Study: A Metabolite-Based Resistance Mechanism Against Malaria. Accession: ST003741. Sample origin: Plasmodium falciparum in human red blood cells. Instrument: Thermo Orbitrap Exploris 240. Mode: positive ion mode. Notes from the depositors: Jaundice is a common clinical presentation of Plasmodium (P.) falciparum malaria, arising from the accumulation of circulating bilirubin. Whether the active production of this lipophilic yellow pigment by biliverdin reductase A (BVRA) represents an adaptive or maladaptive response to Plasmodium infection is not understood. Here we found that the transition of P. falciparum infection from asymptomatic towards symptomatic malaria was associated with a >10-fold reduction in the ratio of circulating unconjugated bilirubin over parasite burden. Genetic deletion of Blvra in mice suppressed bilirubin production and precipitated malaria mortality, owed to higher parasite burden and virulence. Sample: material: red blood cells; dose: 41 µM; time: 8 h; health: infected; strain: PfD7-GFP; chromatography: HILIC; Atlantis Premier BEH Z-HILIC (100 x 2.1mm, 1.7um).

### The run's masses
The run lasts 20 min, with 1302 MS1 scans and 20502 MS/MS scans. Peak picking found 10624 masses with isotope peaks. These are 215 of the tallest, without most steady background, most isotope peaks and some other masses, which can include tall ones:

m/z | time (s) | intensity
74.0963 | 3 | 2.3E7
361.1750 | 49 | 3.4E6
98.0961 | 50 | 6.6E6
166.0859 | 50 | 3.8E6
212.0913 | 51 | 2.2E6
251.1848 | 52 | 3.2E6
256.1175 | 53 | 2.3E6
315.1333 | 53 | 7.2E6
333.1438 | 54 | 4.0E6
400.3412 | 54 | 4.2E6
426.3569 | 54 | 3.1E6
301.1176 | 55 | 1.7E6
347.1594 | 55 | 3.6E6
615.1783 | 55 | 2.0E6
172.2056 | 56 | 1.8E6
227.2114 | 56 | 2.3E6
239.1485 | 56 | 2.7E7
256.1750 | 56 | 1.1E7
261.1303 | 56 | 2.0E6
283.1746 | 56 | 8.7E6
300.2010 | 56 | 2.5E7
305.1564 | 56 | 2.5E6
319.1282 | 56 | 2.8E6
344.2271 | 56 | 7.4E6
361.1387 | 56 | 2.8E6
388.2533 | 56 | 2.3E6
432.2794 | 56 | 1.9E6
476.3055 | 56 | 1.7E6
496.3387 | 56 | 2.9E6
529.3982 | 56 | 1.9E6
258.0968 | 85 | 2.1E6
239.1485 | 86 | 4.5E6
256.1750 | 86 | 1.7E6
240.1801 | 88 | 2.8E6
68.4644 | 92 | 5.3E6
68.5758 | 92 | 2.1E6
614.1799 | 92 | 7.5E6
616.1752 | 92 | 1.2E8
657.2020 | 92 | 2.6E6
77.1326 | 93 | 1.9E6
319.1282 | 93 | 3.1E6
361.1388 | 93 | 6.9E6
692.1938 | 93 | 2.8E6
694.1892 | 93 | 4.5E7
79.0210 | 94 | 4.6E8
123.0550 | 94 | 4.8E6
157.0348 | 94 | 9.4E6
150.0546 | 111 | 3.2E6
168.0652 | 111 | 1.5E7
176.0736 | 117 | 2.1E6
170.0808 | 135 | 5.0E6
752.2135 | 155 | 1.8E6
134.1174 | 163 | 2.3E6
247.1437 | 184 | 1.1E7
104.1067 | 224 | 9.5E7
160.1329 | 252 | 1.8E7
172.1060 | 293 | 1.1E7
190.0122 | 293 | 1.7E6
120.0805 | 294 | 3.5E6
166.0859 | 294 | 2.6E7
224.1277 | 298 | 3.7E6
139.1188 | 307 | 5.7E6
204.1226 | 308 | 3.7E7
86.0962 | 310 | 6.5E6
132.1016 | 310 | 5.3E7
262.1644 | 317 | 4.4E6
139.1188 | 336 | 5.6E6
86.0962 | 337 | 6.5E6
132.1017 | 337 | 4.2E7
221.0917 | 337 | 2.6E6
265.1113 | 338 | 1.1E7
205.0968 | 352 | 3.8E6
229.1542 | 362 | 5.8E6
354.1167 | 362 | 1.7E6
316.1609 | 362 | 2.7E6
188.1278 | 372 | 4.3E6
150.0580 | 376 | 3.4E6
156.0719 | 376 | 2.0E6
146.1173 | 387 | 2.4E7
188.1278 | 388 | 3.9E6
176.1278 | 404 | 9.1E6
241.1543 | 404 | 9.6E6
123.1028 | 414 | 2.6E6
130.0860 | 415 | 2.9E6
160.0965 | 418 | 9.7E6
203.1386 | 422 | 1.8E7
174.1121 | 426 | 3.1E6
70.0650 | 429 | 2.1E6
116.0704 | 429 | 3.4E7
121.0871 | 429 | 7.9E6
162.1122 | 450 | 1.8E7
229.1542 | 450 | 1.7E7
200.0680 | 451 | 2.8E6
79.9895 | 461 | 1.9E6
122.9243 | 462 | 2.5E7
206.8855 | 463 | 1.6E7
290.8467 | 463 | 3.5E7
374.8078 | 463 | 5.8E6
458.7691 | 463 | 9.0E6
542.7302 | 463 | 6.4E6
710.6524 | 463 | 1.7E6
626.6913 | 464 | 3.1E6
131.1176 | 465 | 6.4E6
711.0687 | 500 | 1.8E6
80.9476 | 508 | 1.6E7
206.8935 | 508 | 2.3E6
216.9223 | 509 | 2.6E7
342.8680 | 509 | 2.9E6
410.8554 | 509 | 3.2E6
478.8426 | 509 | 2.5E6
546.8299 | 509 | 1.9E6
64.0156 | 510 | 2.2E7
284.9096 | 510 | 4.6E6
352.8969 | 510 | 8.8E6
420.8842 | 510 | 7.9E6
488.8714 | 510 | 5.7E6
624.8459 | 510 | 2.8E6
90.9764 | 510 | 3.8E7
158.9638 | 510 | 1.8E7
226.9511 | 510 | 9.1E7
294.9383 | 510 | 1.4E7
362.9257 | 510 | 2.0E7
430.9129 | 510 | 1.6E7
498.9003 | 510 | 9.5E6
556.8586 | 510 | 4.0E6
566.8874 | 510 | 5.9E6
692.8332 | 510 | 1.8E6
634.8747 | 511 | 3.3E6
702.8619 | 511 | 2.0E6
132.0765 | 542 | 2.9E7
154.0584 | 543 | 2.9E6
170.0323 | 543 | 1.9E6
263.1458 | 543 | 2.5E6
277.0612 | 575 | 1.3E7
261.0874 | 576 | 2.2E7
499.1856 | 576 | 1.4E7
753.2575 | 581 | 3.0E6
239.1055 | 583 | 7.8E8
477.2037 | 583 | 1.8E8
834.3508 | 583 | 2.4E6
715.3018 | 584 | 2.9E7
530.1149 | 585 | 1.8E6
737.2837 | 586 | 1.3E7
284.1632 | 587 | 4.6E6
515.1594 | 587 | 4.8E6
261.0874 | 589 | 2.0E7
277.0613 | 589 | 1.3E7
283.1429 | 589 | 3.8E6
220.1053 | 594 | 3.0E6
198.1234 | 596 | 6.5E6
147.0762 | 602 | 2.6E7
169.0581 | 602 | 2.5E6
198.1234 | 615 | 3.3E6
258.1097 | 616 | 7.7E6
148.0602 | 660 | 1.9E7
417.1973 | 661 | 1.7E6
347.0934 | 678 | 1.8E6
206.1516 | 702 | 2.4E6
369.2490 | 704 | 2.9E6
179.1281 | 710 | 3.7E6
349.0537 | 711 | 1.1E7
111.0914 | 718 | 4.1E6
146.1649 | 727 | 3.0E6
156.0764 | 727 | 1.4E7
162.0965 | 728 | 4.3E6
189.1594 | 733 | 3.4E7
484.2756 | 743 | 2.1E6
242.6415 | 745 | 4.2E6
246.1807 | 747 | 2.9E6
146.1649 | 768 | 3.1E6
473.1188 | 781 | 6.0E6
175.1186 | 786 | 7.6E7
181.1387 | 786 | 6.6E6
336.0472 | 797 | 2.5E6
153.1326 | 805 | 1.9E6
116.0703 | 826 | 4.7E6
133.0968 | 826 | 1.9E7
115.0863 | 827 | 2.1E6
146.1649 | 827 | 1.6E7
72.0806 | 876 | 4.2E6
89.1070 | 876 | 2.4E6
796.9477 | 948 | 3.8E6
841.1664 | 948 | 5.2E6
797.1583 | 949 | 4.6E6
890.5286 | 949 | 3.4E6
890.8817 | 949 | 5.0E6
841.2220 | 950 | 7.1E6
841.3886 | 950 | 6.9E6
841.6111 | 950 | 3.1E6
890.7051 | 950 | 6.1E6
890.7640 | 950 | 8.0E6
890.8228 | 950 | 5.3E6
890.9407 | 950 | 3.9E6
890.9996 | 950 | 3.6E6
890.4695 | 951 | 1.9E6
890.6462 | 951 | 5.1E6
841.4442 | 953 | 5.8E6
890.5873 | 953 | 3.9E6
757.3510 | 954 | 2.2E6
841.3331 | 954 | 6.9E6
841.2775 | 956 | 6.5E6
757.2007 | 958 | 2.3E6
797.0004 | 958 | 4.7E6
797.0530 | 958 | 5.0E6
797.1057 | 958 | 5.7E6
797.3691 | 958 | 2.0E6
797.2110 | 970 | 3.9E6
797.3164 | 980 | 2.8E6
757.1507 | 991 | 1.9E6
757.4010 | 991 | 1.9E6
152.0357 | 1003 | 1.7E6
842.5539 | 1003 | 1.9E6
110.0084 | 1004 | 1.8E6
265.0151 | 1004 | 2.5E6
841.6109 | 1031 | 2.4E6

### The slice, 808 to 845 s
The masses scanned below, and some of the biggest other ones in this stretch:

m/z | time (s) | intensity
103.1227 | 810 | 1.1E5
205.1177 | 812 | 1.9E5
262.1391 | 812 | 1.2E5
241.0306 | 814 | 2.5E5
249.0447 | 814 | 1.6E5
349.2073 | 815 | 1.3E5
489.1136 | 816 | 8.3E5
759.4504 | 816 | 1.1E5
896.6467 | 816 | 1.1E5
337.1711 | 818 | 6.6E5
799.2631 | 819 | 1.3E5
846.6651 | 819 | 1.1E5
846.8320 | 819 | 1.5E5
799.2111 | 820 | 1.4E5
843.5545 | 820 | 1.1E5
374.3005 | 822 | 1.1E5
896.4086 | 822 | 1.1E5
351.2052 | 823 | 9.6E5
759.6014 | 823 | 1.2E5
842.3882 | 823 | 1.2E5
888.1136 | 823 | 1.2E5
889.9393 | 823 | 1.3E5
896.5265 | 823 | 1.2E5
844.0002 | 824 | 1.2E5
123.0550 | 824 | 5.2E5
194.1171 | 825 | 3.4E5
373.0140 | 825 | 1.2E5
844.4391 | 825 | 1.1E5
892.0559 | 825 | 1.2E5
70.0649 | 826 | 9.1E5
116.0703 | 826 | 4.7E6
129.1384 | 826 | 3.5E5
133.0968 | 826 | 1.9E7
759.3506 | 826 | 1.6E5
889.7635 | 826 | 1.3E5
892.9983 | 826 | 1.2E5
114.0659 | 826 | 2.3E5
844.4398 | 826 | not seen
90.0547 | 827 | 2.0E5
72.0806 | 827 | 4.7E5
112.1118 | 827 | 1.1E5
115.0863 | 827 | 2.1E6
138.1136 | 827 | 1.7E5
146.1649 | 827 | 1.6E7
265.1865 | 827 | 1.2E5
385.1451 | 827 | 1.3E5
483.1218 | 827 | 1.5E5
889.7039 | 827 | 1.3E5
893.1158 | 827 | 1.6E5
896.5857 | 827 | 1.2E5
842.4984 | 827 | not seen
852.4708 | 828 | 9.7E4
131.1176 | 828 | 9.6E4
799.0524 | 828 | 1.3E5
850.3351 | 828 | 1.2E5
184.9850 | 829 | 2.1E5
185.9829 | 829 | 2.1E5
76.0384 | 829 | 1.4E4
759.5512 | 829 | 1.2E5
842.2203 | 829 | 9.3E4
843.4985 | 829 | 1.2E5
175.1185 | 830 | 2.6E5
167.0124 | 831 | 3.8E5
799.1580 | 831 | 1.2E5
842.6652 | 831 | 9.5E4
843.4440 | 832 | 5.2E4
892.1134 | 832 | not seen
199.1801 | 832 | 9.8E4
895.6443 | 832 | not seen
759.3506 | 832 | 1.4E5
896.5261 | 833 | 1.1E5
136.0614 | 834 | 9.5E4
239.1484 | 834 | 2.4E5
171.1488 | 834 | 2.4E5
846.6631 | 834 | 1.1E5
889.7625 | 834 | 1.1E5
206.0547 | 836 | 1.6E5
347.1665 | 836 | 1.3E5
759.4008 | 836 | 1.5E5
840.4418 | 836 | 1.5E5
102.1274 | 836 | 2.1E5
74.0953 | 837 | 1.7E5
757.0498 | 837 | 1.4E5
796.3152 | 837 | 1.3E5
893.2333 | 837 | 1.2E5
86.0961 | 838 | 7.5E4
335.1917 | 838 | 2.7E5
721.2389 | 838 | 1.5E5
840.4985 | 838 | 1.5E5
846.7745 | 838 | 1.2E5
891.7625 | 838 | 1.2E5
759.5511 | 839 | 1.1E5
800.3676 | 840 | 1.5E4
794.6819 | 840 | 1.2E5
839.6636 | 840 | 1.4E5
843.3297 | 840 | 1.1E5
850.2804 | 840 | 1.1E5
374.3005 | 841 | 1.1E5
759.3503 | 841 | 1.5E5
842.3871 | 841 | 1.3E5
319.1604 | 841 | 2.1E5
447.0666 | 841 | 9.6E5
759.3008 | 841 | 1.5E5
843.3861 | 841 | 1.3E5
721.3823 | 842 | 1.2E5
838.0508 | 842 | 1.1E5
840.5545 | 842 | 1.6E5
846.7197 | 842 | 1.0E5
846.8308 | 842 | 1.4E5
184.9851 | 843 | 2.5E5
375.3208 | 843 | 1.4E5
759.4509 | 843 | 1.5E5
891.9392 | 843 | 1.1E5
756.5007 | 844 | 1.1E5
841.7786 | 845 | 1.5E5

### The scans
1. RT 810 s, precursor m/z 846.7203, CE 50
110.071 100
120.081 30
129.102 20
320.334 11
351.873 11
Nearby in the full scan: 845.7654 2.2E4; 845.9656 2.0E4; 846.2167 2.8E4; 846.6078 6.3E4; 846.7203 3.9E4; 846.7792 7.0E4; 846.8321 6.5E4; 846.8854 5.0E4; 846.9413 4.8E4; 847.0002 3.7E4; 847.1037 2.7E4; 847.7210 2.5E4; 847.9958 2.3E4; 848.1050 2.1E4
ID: Low-mass fragments fit 129.102 C6H13N2O+, 120.081 C8H10N+, 110.071 C5H8N3+. Commonly read as 120.081 (phenylalanine immonium), 110.071 (histidine immonium), though other structures fit. The spectrum may be mixed.

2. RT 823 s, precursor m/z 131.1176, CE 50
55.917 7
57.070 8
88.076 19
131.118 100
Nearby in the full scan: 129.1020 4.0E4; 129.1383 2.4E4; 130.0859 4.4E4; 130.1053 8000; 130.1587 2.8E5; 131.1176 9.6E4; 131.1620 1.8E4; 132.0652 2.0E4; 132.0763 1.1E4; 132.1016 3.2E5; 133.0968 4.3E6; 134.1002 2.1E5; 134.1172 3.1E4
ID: C6H15N2O+; most likely C6H14N2O as [M+H]+. No structure assigned.
Annotated peaks:
131.118 = C6H15N2O+ (precursor)
88.076 = C4H10NO+
57.070 = C4H9+

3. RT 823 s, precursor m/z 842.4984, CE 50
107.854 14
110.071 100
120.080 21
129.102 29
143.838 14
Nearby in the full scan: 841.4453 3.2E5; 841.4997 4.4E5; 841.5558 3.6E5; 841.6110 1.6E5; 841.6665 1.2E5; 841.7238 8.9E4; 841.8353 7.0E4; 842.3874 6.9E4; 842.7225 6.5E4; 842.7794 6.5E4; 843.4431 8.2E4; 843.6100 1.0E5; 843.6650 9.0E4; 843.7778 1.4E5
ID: Low-mass fragments fit 129.102 C6H13N2O+, 120.080 C8H10N+, 110.071 C5H8N3+. Commonly read as 120.080 (phenylalanine immonium), 110.071 (histidine immonium), though other structures fit.

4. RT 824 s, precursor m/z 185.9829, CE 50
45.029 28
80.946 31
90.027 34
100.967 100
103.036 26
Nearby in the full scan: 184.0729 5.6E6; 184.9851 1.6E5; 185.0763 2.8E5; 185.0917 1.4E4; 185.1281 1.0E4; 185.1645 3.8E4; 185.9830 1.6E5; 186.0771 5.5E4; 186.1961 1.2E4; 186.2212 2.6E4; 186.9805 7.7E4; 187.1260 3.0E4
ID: Reads as inorganic or metal-containing ion. This scan alone may not settle the call.

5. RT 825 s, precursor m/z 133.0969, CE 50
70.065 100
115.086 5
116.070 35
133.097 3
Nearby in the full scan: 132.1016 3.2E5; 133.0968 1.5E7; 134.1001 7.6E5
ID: [M+H]+ of C5H12N2O2, probably Ornithine, NCCCC(N)C(=O)O. Likely class: Carboxylic acids and derivatives.
Annotated peaks:
133.097 = C5H13N2O2+ (precursor)
116.070 = C5H10NO2+
115.086 = C5H11N2O+
70.065 = C4H8N+
Candidates for C5H12N2O2 [M+H]+, with the chance of each:
Ornithine, NCCCC(N)C(=O)O, p=83%
other, p=17%

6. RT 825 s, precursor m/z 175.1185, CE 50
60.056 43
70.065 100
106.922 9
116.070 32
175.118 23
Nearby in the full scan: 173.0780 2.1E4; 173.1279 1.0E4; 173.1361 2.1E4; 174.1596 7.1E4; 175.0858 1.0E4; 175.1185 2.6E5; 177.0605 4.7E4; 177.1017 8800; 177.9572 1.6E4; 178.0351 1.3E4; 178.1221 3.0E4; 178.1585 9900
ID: [M+H]+ of C6H14N4O2, probably Arginine, NC(N)=NCCCC(N)C(=O)O. Likely class: Carboxylic acids and derivatives.
Annotated peaks:
175.118 = C6H15N4O2+ (precursor)
116.070 = C5H10NO2+
70.065 = C4H8N+
Candidates for C6H14N4O2 [M+H]+, with the chance of each:
Arginine, NC(N)=NCCCC(N)C(=O)O, p=89%
other, p=11%

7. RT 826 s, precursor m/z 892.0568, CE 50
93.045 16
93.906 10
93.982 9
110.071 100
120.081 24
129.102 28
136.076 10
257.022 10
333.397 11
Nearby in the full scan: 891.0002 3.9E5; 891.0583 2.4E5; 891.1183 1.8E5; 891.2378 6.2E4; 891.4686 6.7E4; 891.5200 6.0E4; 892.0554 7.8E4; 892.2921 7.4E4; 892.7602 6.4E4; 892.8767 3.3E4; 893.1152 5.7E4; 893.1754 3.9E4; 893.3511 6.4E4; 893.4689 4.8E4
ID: Low-mass fragments fit 129.102 C6H13N2O+, 120.081 C8H10N+, 110.071 C5H8N3+, 93.045 C5H5N2+. Commonly read as 120.081 (phenylalanine immonium), 110.071 (histidine immonium), though other structures fit. The spectrum may be mixed.

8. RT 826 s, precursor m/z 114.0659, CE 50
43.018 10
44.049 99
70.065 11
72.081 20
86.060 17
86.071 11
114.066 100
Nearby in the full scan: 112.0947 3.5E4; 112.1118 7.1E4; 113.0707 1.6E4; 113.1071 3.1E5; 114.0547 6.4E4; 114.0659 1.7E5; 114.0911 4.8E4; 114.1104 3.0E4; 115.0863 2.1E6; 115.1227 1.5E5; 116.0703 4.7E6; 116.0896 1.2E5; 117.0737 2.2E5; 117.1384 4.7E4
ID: [M+H]+ of C4H7N3O, probably Creatinine, CN1CC(=O)NC1=N. Likely class: Carboxylic acids and derivatives.
Annotated peaks:
114.066 = C4H8N3O+ (precursor)
86.071 = C3H8N3+
44.049 = C2H6N+
43.018 = C2H3O+
Candidates for C4H7N3O [M+H]+, with the chance of each:
Creatinine, CN1CC(=O)NC1=N, p=87%
other, p=13%

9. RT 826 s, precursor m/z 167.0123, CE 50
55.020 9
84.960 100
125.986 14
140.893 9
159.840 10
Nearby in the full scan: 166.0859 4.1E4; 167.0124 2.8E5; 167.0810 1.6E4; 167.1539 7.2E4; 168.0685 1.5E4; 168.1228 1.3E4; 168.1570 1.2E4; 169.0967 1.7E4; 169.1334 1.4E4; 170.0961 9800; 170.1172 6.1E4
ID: Reads as inorganic or metal-containing ion.

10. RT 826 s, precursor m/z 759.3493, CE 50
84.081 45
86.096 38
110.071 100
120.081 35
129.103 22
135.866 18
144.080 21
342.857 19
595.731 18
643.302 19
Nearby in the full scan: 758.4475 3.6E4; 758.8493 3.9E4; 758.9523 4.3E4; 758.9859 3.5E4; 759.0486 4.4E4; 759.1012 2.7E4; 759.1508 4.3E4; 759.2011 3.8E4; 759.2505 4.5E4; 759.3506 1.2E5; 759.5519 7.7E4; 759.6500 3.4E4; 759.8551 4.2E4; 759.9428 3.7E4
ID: Low-mass fragments fit 144.080 C10H10N+, 120.081 C8H10N+, 110.071 C5H8N3+, 86.096 C5H12N+, 84.081 C5H10N+. Commonly read as 120.081 (phenylalanine immonium), 110.071 (histidine immonium), 86.096 (leucine or isoleucine immonium), though other structures fit. Ranked ion formulas (unconfirmed): C30H55N4O18+ 0.12. The spectrum may be mixed.

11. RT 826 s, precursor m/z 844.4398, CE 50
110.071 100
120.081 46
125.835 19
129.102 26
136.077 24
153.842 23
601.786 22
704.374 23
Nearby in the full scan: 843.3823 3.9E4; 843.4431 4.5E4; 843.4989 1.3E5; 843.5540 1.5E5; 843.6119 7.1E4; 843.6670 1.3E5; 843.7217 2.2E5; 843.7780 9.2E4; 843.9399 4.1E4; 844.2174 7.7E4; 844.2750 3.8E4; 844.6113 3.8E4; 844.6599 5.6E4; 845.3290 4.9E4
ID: Tentative composition C37H58N13O10+. This scan alone may not settle the call.
Annotated peaks:
129.102 = C6H13N2O+
120.081 = C8H10N+
110.071 = C5H8N3+

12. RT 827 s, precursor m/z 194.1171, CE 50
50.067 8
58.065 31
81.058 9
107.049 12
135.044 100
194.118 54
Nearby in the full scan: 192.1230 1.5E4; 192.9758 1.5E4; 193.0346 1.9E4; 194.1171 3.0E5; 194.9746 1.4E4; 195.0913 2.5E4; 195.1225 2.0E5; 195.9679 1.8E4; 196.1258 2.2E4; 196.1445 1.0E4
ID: Neutral losses: C3H9N to 135.044. Low-mass fragments fit 107.049 C7H7O+, 58.065 C3H8N+.

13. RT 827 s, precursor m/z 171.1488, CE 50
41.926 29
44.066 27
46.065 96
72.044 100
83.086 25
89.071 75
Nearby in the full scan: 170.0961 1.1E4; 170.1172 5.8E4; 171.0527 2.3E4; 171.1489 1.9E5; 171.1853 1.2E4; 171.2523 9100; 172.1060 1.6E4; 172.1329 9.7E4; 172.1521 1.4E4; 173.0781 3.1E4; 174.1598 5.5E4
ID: [M+H]+ of C9H18N2O, probably 3-Cyclohexyl-1,1-dimethylurea, CN(C)C(=O)NC1CCCCC1. Likely class: Organic carbonic acids and derivatives.
Annotated peaks:
89.071 = C3H9N2O+
83.086 = C6H11+
72.044 = C3H6NO+
46.065 = C2H8N+
Candidates for C9H18N2O [M+H]+, with the chance of each:
3-Cyclohexyl-1,1-dimethylurea, CN(C)C(=O)NC1CCCCC1, p=90%
other, p=10%

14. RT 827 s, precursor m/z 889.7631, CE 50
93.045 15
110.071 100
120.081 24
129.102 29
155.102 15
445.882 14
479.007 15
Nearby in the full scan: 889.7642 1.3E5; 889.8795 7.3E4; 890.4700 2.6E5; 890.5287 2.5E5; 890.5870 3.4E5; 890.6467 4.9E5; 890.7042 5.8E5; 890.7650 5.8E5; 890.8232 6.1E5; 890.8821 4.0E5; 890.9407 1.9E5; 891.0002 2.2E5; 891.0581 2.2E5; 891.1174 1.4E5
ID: Low-mass fragments fit 129.102 C6H13N2O+, 120.081 C8H10N+, 110.071 C5H8N3+, 93.045 C5H5N2+. Commonly read as 120.081 (phenylalanine immonium), 110.071 (histidine immonium), though other structures fit. The spectrum may be mixed.

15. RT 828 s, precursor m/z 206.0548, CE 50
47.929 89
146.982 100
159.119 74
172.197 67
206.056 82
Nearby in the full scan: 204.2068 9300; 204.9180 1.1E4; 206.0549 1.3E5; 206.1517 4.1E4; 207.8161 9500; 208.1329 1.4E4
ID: Tentative composition C5H14NNaO4P+. Much of the strong signal is not assigned to this ion.

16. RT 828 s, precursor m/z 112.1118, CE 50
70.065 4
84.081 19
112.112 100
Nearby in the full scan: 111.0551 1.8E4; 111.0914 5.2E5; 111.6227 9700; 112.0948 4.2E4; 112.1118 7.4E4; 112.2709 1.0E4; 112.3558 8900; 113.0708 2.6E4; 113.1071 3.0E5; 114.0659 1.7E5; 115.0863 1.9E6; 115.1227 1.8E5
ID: Ion formula C7H14N+; adduct and structure open. May be an in-source fragment.
Annotated peaks:
112.112 = C7H14N+ (precursor)
84.081 = C5H10N+
70.065 = C4H8N+

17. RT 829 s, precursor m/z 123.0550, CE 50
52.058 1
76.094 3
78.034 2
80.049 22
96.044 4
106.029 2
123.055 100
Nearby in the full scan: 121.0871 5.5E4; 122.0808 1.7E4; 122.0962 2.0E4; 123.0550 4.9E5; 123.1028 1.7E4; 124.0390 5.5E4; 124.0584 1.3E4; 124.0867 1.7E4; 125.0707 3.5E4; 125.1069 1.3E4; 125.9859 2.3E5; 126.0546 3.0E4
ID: [M+H]+ of C6H6N2O, probably Nicotinamide, NC(=O)c1cccnc1.
Annotated peaks:
123.055 = C6H7N2O+ (precursor)
106.029 = C6H4NO+
96.044 = C5H6NO+
80.049 = C5H6N+
78.034 = C5H4N+
Candidates for C6H6N2O [M+H]+, with the chance of each:
Nicotinamide, NC(=O)c1cccnc1, p=70%
other, p=30%

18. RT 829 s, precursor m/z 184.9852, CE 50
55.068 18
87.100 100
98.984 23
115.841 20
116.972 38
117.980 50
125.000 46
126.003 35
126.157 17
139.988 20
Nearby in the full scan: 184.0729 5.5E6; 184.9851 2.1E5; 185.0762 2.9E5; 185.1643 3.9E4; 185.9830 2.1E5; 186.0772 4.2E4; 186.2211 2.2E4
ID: Reads as inorganic or metal-containing ion. This scan alone may not settle the call. The spectrum may be mixed.

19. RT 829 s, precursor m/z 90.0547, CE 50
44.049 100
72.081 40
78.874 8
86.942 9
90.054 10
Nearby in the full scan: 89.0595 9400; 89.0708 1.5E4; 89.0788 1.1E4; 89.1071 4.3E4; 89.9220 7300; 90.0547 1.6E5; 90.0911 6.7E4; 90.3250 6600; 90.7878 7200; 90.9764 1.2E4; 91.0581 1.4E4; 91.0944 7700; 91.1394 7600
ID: C3H8NO2+; most likely C3H7NO2 as [M+H]+. No structure assigned.
Annotated peaks:
90.054 = C3H8NO2+ (precursor)
44.049 = C2H6N+
Candidates for C3H7NO2 [M+H]+, with the chance of each:
Sarcosine, CNCC(=O)O, p=17%
beta-Alanine, NCCC(=O)O, p=3%
other, p=80%

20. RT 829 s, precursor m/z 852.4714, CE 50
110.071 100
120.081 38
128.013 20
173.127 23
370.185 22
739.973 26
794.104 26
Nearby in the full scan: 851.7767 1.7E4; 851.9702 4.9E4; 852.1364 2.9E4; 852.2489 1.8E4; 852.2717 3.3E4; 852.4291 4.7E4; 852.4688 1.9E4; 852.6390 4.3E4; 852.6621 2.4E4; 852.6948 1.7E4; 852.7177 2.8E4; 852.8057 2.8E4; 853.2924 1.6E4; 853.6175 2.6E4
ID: Low-mass fragments fit 120.081 C8H10N+, 110.071 C5H8N3+. Commonly read as 120.081 (phenylalanine immonium), 110.071 (histidine immonium), though other structures fit. The spectrum may be mixed.

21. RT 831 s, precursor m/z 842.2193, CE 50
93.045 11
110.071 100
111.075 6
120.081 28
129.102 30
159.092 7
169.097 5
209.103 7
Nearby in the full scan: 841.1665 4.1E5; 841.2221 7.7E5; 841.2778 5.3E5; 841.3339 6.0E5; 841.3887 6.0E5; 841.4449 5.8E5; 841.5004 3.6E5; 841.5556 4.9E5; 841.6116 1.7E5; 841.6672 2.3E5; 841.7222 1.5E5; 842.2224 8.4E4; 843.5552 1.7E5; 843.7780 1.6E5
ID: Low-mass fragments fit 169.097 C8H13N2O2+, 159.092 C10H11N2+, 129.102 C6H13N2O+, 120.081 C8H10N+, 110.071 C5H8N3+, 93.045 C5H5N2+. Commonly read as 120.081 (phenylalanine immonium), 110.071 (histidine immonium), though other structures fit. The spectrum may be mixed.

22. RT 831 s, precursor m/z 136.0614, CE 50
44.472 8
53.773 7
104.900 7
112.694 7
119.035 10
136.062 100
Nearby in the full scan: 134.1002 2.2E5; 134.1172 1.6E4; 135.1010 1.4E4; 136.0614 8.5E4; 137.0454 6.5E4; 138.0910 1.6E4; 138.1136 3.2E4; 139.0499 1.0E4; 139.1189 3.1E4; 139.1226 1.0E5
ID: Ion formula C5H6N5+; adduct and structure open. This scan alone may not settle the call.

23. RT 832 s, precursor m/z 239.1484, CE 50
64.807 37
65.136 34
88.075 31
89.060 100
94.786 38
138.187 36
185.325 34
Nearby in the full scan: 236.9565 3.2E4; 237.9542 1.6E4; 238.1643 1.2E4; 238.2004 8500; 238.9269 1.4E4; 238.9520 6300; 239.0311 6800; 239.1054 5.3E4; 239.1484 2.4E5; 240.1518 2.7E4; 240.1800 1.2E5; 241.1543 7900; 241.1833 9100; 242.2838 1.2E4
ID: Ion formula C10H23O6+; adduct and structure open. This scan alone may not settle the call. Much of the strong signal is not assigned to this ion.

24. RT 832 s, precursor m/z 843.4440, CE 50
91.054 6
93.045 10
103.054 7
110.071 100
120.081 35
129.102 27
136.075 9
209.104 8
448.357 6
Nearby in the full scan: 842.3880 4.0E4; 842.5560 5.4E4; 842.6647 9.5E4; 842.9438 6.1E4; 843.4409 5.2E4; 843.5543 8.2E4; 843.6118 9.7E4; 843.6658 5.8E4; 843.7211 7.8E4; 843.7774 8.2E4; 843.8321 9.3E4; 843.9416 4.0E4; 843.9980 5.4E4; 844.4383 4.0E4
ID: Low-mass fragments fit 129.102 C6H13N2O+, 120.081 C8H10N+, 110.071 C5H8N3+, 103.054 C8H7+, 93.045 C5H5N2+, 91.054 C7H7+. Commonly read as 120.081 (phenylalanine immonium), 110.071 (histidine immonium), though other structures fit. The spectrum may be mixed.

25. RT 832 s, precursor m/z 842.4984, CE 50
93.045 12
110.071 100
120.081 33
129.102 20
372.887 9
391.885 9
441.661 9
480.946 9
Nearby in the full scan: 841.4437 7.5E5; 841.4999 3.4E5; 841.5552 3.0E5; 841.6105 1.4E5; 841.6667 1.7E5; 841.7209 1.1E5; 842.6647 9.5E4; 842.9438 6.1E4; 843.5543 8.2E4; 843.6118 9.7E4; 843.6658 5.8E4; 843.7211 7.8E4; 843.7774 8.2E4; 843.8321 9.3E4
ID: Low-mass fragments fit 129.102 C6H13N2O+, 120.081 C8H10N+, 110.071 C5H8N3+. Commonly read as 120.081 (phenylalanine immonium), 110.071 (histidine immonium), though other structures fit.

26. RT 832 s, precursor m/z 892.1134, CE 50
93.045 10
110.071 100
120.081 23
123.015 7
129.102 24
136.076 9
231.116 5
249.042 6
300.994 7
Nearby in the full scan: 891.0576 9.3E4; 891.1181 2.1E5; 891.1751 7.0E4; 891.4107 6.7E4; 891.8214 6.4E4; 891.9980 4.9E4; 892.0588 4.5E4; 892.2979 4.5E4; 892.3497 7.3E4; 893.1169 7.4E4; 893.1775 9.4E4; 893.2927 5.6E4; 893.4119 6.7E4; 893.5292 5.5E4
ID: Low-mass fragments fit 136.076 C8H10NO+, 129.102 C6H13N2O+, 120.081 C8H10N+, 110.071 C5H8N3+, 93.045 C5H5N2+. Commonly read as 120.081 (phenylalanine immonium), 110.071 (histidine immonium), though other structures fit.

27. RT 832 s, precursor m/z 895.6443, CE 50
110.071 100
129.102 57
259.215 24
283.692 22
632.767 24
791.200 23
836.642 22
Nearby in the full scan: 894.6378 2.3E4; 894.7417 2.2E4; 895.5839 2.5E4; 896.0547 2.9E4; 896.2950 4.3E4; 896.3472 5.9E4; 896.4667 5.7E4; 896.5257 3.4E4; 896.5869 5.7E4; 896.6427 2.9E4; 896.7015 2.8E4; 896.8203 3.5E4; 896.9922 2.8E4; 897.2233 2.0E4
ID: Low-mass fragments fit 129.102 C6H13N2O+, 110.071 C5H8N3+. Commonly read as 110.071 (histidine immonium), though other structures fit.

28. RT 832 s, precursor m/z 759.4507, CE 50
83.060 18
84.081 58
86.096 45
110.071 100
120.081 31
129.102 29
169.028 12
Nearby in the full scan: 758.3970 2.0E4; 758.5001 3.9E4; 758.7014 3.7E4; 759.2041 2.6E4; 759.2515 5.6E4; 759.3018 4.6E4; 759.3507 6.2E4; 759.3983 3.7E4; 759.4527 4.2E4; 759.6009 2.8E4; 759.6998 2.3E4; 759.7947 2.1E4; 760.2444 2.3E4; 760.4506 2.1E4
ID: Low-mass fragments fit 129.102 C6H13N2O+, 110.071 C5H8N3+, 86.096 C5H12N+, 84.081 C5H10N+, 83.060 C4H7N2+. Commonly read as 110.071 (histidine immonium), 86.096 (leucine or isoleucine immonium), 84.081 (lysine or pipecolate immonium), though other structures fit. The spectrum may be mixed.

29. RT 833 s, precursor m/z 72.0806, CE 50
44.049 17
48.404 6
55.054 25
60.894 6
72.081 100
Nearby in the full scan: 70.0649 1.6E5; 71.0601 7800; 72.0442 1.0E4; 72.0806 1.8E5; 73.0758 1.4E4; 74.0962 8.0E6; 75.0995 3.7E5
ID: C4H10N+; most likely C4H9N as [M+H]+. No structure assigned.
Annotated peaks:
72.081 = C4H10N+ (precursor)
55.054 = C4H7+
44.049 = C2H6N+
Candidates for C4H9N [M+H]+, with the chance of each:
Pyrrolidine, C1CCNC1, p=18%
other, p=82%

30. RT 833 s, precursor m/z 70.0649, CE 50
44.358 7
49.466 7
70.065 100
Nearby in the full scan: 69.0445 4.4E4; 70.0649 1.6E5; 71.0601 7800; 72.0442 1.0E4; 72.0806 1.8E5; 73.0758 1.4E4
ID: Appears at about the same time as scan 5, which has this ion among its fragments, so it may be a piece broken off in the ion source. From this scan alone: Ion formula C4H8N+; adduct and structure open. This scan alone may not settle the call.

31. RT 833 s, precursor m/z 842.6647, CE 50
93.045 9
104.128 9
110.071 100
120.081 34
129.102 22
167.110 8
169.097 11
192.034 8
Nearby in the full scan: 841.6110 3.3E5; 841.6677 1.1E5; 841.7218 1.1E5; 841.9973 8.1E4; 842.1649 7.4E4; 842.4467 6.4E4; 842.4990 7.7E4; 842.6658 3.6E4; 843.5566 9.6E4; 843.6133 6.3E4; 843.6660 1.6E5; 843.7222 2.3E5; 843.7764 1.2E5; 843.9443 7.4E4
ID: Low-mass fragments fit 169.097 C8H13N2O2+, 129.102 C6H13N2O+, 120.081 C8H10N+, 110.071 C5H8N3+, 93.045 C5H5N2+. Commonly read as 120.081 (phenylalanine immonium), 110.071 (histidine immonium), though other structures fit. The spectrum may be mixed.

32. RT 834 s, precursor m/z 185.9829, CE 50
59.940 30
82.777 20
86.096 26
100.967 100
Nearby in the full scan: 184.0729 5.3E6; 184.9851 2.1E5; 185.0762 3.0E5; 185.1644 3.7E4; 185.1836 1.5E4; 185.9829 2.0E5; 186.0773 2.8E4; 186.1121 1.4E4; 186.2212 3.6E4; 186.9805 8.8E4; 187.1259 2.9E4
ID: Reads as inorganic or metal-containing ion.

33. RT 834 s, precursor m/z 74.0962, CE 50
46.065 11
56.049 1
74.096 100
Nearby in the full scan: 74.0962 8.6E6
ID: Ion formula C4H12N+; adduct and structure open. Likely class: Organonitrogen compounds. May be an in-source fragment.
Annotated peaks:
74.096 = C4H12N+ (precursor)
46.065 = C2H8N+

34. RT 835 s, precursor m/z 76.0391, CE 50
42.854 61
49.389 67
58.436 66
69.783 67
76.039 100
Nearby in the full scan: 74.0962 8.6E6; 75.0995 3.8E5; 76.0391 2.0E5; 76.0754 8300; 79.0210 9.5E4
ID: Tentative composition C2H6NO2+. This scan alone may not settle the call. Much of the strong signal is not assigned to this ion.

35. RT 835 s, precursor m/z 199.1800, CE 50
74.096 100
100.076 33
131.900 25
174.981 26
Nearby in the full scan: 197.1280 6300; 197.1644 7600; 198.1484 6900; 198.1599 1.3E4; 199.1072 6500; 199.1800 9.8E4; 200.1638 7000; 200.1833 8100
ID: C11H23N2O+; most likely C11H22N2O as [M+H]+. No structure assigned. Likely class: Organic carbonic acids and derivatives.
Annotated peaks:
100.076 = C5H10NO+
74.096 = C4H12N+
Candidates for C11H22N2O [M+H]+, with the chance of each:
3-cyclohexyl-1,1-diethylurea, CCN(CC)C(=O)NC1CCCCC1, p=35%
other, p=65%

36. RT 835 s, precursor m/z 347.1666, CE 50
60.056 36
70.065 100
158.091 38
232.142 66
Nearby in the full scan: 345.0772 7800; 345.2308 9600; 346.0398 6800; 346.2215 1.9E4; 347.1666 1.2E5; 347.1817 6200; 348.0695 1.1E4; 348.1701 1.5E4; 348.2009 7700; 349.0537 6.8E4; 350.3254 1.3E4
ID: C12H23N6O6+; most likely C12H22N6O6 as [M+H]+. No structure assigned.
Annotated peaks:
70.065 = C4H8N+

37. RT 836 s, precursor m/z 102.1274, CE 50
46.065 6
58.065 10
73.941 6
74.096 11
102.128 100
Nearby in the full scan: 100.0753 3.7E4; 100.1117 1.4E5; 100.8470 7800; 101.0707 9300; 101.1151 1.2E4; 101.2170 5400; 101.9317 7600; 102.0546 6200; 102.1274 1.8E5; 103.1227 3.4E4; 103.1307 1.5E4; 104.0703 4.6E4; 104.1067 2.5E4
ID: [M+H]+ of C6H15N, probably Triethylamine, CCN(CC)CC.
Annotated peaks:
102.128 = C6H16N+ (precursor)
74.096 = C4H12N+
58.065 = C3H8N+
46.065 = C2H8N+
Candidates for C6H15N [M+H]+, with the chance of each:
Triethylamine, CCN(CC)CC, p=70%
other, p=30%

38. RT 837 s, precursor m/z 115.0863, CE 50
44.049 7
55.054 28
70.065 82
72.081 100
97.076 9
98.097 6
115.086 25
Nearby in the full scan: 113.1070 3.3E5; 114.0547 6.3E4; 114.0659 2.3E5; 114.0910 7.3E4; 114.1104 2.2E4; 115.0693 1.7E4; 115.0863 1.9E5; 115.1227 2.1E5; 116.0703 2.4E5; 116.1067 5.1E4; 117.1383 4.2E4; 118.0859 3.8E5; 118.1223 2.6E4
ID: This mass peaks at the same time as that of scan 5, and the two masses fit one molecule, C5H12N2O2, as [M+H]+ there and [M+H-H2O]+ here. That would make the ion C5H11N2O+.
Annotated peaks:
115.086 = C5H11N2O+ (precursor)
97.076 = C5H9N2+
72.081 = C4H10N+
70.065 = C4H8N+
55.054 = C4H7+
44.049 = C2H6N+
Candidates, with the chance of each:
3-aminopiperidin-2-one, NC1CCCNC1=O as [M+H]+, p=46%
Ornithine, NCCCC(N)C(=O)O as [M+H-H2O]+, p=18%
other, p=36%

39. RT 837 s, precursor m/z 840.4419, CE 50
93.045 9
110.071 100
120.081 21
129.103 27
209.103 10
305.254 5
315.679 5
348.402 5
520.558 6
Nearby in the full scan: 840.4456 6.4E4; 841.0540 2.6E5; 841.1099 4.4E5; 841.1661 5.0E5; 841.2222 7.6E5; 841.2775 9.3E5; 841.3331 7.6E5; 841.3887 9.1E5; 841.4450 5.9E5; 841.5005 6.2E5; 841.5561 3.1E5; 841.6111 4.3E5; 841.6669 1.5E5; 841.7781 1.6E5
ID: Low-mass fragments fit 120.081 C8H10N+, 110.071 C5H8N3+, 93.045 C5H5N2+. Commonly read as 120.081 (phenylalanine immonium), 110.071 (histidine immonium), though other structures fit. The spectrum may be mixed.

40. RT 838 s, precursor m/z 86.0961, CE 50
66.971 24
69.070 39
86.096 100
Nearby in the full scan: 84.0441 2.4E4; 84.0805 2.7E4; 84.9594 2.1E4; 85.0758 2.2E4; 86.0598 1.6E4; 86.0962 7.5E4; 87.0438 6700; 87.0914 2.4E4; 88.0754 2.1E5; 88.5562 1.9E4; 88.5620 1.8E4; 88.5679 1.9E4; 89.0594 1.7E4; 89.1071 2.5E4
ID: Ion formula C5H12N+; adduct and structure open. This scan alone may not settle the call.
Annotated peaks:
86.096 = C5H12N+ (precursor)
69.070 = C5H9+

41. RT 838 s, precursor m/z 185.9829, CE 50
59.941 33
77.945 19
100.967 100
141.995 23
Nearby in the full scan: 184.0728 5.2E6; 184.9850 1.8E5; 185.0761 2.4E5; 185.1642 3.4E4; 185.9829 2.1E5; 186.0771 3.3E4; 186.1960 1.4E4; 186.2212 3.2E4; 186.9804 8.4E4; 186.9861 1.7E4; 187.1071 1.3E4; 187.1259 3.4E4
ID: Reads as inorganic or metal-containing ion.

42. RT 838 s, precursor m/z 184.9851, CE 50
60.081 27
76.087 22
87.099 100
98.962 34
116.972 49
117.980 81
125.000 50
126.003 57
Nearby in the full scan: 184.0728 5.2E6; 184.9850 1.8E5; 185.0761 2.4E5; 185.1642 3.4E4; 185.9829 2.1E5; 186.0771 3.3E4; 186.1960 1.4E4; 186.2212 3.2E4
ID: Reads as inorganic or metal-containing ion. This scan alone may not settle the call. The spectrum may be mixed.

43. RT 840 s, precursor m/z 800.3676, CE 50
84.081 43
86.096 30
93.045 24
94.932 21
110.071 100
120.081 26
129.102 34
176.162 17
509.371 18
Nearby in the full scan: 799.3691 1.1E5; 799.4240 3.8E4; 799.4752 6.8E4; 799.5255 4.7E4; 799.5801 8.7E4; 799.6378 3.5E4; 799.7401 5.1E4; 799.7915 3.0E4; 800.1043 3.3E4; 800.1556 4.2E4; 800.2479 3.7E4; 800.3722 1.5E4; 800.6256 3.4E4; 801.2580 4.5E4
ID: Low-mass fragments fit 129.102 C6H13N2O+, 110.071 C5H8N3+, 93.045 C5H5N2+, 86.096 C5H12N+, 84.081 C5H10N+. Commonly read as 110.071 (histidine immonium), 86.096 (leucine or isoleucine immonium), 84.081 (lysine or pipecolate immonium), though other structures fit. The spectrum may be mixed.

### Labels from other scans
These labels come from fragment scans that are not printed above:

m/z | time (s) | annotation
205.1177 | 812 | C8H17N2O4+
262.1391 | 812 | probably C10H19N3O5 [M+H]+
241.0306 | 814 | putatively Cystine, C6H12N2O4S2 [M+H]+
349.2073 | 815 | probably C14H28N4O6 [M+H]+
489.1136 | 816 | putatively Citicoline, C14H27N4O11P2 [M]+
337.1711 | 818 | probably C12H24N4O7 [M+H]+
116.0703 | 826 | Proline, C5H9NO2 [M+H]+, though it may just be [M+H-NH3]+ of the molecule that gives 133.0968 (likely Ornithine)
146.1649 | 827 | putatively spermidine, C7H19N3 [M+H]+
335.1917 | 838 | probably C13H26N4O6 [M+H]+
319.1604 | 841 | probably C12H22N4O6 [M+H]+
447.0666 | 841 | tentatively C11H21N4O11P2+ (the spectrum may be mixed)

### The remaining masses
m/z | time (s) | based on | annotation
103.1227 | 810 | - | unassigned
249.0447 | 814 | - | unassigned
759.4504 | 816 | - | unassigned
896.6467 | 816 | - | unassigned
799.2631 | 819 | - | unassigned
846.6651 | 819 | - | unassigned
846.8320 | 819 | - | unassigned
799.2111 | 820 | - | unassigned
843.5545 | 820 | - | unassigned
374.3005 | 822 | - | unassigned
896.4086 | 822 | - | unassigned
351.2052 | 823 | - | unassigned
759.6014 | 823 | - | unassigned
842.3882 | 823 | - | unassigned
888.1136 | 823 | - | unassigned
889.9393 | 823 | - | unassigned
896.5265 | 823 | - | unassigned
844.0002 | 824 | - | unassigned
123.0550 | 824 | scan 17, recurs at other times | likely Nicotinamide, C6H6N2O [M+H]+ (perhaps background, or a peak's tail)
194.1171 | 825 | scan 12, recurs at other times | unassigned (perhaps background, or a peak's tail)
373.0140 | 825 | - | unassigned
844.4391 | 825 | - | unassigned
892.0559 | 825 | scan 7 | unassigned
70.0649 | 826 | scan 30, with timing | C4H8N+, probably an in-source fragment of the molecule that gives 133.0968 (likely Ornithine)
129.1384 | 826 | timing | probably [M+H-NH3]+ of the molecule that gives 146.1649 (putatively spermidine)
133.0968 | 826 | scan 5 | likely Ornithine, C5H12N2O2 [M+H]+
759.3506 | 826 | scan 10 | unassigned
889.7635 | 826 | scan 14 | unassigned
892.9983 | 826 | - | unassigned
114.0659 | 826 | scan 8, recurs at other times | likely Creatinine, C4H7N3O [M+H]+ (perhaps background, or a peak's tail)
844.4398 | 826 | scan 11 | tentatively C37H58N13O10+ (not in the survey scan, so doubtful)
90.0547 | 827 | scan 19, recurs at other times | probably C3H7NO2 [M+H]+ (perhaps background, or a peak's tail)
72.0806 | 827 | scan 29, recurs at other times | probably C4H9N [M+H]+ (perhaps background, or a peak's tail)
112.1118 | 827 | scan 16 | C7H14N+
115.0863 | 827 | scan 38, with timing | probably [M+H-H2O]+ of the molecule that gives 133.0968 (likely Ornithine)
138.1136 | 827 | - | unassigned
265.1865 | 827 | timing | probably [2M+H]+ of the molecule that gives 133.0968 (likely Ornithine)
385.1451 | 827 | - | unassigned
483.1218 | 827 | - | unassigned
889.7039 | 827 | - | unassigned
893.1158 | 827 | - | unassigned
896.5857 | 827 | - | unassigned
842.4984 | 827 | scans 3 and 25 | unassigned
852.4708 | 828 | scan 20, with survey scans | probably an isotope peak of 851.9711
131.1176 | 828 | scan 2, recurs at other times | probably C6H14N2O [M+H]+ (perhaps background, or a peak's tail)
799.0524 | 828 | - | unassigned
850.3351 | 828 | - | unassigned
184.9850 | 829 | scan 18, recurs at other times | probably an inorganic or metal-containing ion (perhaps background, or a peak's tail)
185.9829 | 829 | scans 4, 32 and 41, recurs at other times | probably an inorganic or metal-containing ion (perhaps background, or a peak's tail)
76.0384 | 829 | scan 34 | tentatively C2H6NO2+ (the spectrum may be mixed)
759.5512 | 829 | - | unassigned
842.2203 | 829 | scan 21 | unassigned
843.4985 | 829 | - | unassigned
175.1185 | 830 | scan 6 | likely Arginine, C6H14N4O2 [M+H]+
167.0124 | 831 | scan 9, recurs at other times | probably an inorganic or metal-containing ion (perhaps background, or a peak's tail)
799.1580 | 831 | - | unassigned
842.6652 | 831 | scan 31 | unassigned
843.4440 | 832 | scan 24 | unassigned
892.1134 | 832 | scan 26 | unassigned
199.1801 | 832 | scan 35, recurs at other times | probably C11H22N2O [M+H]+ (perhaps background, or a peak's tail)
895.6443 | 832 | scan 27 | unassigned
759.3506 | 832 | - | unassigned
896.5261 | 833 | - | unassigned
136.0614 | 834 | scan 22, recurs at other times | probably C5H6N5+ (perhaps background, or a peak's tail)
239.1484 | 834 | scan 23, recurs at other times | probably C10H23O6+ (the spectrum may be mixed) (perhaps background, or a peak's tail)
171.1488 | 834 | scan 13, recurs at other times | likely 3-Cyclohexyl-1,1-dimethylurea, C9H18N2O [M+H]+ (perhaps background, or a peak's tail)
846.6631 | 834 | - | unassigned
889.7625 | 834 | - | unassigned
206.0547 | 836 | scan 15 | tentatively C5H14NNaO4P+ (the spectrum may be mixed)
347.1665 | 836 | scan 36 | probably C12H22N6O6 [M+H]+
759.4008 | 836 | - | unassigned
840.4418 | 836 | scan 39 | unassigned
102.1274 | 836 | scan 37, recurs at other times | likely Triethylamine, C6H15N [M+H]+, usually a lab contaminant (perhaps background, or a peak's tail)
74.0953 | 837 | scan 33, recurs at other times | C4H12N+ (perhaps background, or a peak's tail)
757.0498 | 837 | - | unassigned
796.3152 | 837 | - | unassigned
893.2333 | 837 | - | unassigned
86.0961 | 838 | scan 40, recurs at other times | probably C5H12N+ (perhaps background, or a peak's tail)
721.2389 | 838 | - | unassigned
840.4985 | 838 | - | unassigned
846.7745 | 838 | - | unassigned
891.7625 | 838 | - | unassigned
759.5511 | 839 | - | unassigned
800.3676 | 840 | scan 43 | unassigned
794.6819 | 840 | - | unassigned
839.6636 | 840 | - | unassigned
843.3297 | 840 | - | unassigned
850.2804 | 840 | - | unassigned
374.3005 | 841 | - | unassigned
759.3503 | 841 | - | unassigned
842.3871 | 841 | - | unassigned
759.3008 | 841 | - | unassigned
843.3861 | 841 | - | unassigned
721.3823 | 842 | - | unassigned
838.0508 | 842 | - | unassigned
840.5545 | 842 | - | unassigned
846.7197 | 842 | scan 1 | unassigned
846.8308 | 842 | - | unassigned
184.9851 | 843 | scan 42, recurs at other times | probably an inorganic or metal-containing ion (perhaps background, or a peak's tail)
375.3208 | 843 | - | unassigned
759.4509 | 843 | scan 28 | unassigned
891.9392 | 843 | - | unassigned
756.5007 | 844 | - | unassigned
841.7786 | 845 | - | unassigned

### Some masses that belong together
- At 826 s, 4 masses probably come from one molecule, likely Ornithine (C5H12N2O2): 133.0968 [M+H]+, 115.0863 [M+H-H2O]+, 265.1865 [2M+H]+ and 70.0649 fragment.
- At 827 s, 2 masses probably come from one molecule, putatively spermidine (C7H19N3): 146.1649 [M+H]+ and 129.1384 [M+H-NH3]+.